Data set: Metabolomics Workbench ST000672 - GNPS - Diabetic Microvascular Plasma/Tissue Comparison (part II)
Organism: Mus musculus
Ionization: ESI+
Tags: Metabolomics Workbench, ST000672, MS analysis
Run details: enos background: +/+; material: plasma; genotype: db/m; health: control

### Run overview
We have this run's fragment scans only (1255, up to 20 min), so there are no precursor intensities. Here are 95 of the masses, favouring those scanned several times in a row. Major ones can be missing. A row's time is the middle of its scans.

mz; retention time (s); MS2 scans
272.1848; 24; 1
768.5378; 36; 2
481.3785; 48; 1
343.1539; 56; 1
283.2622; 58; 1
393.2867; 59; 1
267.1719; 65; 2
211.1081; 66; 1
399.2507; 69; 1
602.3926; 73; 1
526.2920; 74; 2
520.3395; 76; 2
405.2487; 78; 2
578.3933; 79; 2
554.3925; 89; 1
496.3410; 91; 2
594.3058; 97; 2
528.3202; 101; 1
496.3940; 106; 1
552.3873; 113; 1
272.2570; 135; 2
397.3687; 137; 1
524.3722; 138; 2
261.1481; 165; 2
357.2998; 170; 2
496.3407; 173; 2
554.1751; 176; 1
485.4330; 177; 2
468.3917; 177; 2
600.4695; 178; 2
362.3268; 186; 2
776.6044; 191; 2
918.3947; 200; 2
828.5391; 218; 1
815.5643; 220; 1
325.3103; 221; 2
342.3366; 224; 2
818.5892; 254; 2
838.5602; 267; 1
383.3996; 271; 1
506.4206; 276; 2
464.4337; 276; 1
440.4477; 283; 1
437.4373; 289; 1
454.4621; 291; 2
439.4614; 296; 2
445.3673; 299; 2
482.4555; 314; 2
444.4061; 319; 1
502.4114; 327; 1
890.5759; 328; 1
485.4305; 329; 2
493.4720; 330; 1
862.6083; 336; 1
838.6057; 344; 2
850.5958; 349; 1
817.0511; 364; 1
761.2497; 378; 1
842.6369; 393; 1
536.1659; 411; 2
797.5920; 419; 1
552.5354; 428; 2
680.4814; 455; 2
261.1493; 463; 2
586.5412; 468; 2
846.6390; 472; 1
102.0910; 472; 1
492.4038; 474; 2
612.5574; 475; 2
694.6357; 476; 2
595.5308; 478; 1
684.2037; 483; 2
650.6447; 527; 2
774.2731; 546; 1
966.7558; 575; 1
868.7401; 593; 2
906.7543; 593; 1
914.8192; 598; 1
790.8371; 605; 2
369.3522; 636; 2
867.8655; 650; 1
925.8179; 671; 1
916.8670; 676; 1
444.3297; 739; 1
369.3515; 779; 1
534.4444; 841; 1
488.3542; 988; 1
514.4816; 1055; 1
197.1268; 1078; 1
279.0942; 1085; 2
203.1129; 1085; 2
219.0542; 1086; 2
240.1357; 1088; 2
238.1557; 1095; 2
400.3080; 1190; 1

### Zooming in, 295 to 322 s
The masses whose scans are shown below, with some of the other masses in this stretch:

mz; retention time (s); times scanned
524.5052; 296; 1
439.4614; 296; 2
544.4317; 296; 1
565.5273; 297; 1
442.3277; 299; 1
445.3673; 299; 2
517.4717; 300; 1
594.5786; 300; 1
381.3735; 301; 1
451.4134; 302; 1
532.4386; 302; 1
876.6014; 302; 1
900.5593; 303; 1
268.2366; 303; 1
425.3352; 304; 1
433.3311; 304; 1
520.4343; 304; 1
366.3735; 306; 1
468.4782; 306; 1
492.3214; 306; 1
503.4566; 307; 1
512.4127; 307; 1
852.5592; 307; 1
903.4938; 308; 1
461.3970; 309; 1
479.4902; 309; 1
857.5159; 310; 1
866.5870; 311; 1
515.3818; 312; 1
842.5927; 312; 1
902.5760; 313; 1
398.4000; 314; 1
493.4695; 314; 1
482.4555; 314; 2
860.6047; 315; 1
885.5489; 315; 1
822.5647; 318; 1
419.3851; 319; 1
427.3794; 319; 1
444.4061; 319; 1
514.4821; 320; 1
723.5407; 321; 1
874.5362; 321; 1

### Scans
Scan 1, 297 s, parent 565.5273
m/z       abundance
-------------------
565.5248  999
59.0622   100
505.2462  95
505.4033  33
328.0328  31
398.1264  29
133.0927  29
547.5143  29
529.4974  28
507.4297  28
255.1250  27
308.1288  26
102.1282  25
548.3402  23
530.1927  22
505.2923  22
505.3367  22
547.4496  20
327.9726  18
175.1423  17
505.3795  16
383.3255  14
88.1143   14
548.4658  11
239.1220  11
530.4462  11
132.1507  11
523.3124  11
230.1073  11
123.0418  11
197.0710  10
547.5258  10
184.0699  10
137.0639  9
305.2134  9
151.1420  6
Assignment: Small ions: 132.1507 C6H18N3+, 102.1282 C6H16N+. Formula: undetermined. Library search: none.

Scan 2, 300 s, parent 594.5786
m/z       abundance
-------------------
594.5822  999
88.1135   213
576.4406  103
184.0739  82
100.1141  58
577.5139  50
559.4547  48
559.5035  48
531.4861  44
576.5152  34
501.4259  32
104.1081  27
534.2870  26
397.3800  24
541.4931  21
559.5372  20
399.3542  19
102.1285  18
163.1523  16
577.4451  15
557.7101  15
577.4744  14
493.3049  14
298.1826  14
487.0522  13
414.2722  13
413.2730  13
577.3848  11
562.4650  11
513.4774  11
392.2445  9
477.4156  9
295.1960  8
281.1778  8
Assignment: Small ions: 104.1081 C5H14NO+, 102.1285 C6H16N+, 88.1135 C5H14N+. Formula: undetermined. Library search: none.

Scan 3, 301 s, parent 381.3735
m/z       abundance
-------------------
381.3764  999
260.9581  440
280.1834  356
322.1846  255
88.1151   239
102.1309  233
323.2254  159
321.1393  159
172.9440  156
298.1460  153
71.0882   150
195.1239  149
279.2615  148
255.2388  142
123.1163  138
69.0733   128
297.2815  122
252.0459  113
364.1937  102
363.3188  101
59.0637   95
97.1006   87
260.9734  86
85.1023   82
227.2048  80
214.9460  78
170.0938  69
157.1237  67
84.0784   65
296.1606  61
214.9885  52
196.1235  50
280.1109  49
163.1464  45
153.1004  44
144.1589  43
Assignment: Small ions: 157.1237 C9H17O2+, 97.1006 C7H13+, 85.1023 C6H13+. Formula: undetermined. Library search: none.

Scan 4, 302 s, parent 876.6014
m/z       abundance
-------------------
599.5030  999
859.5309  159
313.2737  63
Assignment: Best ion formula, uncertain: C46H86NO14+. A better scan would help confirm this.

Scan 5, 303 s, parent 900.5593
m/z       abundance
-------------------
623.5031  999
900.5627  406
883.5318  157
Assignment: Level 3: PI 38:6 | C47H79O13P | [M+NH4]+.
Assigned peaks:
883.5318 C47H80O13P+ (NH3 lost)
900.5627 C47H83NO13P+ (precursor)

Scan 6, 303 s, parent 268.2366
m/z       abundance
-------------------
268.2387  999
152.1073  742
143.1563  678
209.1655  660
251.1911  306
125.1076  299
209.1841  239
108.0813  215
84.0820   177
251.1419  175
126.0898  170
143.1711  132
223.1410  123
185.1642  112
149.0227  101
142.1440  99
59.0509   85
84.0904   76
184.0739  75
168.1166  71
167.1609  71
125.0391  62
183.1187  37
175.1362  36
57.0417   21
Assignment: Small ions: 125.1076 C7H13N2+. Formula: undetermined. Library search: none.

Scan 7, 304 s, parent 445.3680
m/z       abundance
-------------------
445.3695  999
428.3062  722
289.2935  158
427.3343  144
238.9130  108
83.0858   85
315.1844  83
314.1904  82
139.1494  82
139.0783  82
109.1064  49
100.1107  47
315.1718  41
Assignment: The ion is C29H49O3+. A better scan would help confirm this.

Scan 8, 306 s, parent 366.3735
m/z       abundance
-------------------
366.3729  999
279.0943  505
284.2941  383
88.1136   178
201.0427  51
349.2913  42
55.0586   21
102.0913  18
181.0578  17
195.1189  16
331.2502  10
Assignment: The ion is C24H48NO+.

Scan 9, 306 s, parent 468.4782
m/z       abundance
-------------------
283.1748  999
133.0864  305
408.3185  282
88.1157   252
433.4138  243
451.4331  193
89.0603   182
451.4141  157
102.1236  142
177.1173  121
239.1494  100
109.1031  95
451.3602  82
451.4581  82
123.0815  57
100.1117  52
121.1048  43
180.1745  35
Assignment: Small ions: 123.0815 C8H11O+, 100.1117 C6H14N+, 89.0603 C4H9O2+. Often a marker: 89.0603 (polyethylene glycol unit); isomers are possible. Formula: undetermined. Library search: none.

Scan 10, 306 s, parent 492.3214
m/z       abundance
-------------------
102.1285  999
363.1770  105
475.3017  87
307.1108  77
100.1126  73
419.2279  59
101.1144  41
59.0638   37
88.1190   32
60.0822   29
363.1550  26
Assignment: Formula candidates: C28H47NO4P+ 0.61. If right, neutral C28H46NO4P, [M+H]+. Assuming C28H47NO4P+: assigned product ions: 475.3017 C28H44O4P+, 307.1108 C16H20O4P+, 102.1285 C6H16N+, 100.1126 C6H14N+. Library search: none.

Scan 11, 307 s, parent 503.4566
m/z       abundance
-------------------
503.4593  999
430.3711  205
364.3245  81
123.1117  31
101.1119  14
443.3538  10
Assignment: Best ion formula, uncertain: C32H59N2O2+. (p = 0.51).
Assigned peaks:
364.3245 C23H42NO2+
430.3711 C28H48NO2+ (C4H11N lost)
503.4593 C32H59N2O2+ (precursor)

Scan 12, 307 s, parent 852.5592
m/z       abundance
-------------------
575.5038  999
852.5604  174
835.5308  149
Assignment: Likely formula C43H79O13P ([M+NH4]+, ion C43H83NO13P+). (p = 0.97). Likely class: Glycerophospholipids.
Assigned peaks:
575.5038 C37H67O4+
835.5308 C43H80O13P+ (NH3 lost)
852.5604 C43H83NO13P+ (precursor)

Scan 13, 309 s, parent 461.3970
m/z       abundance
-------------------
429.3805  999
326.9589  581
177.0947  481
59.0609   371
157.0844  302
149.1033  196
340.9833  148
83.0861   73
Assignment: Small ions: 83.0861 C6H11+, 59.0609 C2H7N2+. Formula: undetermined. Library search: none.

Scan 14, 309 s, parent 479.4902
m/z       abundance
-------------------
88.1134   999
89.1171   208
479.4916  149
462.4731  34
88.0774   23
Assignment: Likely formula C31H62N2O ([M+H]+, ion C31H63N2O+). (p = 0.94). Likely class: Fatty Acyls.
Assigned peaks:
88.1134 C5H14N+
479.4916 C31H63N2O+ (precursor)
Ranked candidates for C31H62N2O [M+H]+:
CCCCCCCCCCCCCCCCCCCCCC(=O)NC1CC(C)(C)NC(C)(C)C1 (in silico), p=0.22
other, p=0.78

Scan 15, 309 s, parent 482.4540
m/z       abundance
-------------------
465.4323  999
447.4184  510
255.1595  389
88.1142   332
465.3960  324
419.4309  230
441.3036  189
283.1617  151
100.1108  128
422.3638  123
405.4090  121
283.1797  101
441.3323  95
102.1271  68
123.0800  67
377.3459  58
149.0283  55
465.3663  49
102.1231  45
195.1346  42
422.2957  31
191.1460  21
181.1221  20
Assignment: Mass differences fit H2O + NH3 to 447.4184. Small ions: 102.1271 C6H16N+. Formula: undetermined. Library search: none.

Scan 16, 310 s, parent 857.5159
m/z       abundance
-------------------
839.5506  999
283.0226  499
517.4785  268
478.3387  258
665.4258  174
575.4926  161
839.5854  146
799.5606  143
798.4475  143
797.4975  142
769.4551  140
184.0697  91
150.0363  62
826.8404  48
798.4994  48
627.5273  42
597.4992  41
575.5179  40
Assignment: Elutes with scan 12, and the two masses fit one molecule, C43H79O13P, as [M+NH4]+ there and [M+Na]+ here. That would make the ion C43H79NaO13P+.

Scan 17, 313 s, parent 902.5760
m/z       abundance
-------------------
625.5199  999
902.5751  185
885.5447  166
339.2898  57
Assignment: Likely formula C47H81O13P ([M+NH4]+, ion C47H85NO13P+). (p = 1.00). Likely class: Glycerophospholipids.
Assigned peaks:
339.2898 C21H39O3+
902.5751 C47H85NO13P+ (precursor)

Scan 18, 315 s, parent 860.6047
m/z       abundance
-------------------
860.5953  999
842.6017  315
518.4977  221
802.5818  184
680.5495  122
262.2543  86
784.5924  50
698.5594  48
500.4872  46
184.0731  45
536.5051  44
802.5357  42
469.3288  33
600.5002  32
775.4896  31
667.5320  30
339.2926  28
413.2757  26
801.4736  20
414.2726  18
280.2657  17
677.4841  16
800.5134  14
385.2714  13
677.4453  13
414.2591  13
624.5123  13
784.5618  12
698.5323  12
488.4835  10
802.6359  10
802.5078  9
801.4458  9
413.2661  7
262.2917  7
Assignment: Formula: undetermined. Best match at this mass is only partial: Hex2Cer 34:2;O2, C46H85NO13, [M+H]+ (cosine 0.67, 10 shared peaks).

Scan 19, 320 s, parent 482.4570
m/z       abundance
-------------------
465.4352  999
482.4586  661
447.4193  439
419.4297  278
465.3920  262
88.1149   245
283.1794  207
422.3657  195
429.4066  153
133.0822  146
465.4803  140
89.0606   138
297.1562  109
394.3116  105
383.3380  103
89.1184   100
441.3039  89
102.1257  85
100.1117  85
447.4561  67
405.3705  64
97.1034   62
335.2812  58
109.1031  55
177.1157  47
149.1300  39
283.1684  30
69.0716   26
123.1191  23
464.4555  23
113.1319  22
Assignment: Best ion formula, uncertain: C30H60NO3+. A better scan would help confirm this.

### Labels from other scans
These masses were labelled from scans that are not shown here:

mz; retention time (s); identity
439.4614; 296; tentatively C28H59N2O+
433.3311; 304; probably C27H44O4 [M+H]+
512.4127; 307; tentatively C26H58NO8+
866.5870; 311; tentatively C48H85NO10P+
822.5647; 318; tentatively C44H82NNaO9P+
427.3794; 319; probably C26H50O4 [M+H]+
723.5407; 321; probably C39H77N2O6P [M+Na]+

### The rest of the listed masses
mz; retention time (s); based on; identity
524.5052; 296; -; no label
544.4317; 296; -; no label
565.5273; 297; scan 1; no label
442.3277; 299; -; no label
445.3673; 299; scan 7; probably C29H49O3+
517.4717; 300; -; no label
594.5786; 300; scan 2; no label
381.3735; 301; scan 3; no label
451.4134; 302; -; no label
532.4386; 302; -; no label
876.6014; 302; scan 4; tentatively C46H86NO14+
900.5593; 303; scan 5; PI 38:6, C47H79O13P [M+NH4]+
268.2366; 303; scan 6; no label
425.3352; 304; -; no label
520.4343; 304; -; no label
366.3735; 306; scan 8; probably C24H48NO+
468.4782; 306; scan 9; no label
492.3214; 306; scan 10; no label
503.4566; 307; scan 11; tentatively C32H59N2O2+
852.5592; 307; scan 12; probably C43H79O13P [M+NH4]+
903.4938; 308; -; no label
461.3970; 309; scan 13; no label
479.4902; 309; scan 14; probably C31H62N2O [M+H]+
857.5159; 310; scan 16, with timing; probably [M+Na]+ of the molecule that gives 852.5592 (C43H79O13P)
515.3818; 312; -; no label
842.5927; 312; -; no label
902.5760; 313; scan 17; probably C47H81O13P [M+NH4]+
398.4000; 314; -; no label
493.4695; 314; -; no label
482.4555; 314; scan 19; tentatively C30H60NO3+
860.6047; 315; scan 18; no label
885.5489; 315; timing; probably [M+H]+ of the molecule that gives 902.5760 (C47H81O13P)
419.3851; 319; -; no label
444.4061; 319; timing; probably [M+NH4]+ of the molecule that gives 427.3794 (C26H50O4)
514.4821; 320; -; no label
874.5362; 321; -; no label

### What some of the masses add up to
- At 307 s, 2 masses probably come from one molecule, C43H79O13P: 852.5592 [M+NH4]+ and 857.5159 [M+Na]+.
- At 313 s, 2 masses probably come from one molecule, C47H81O13P: 902.5760 [M+NH4]+ and 885.5489 [M+H]+.
- At 319 s, 2 masses probably come from one molecule, C26H50O4: 427.3794 [M+H]+ and 444.4061 [M+NH4]+.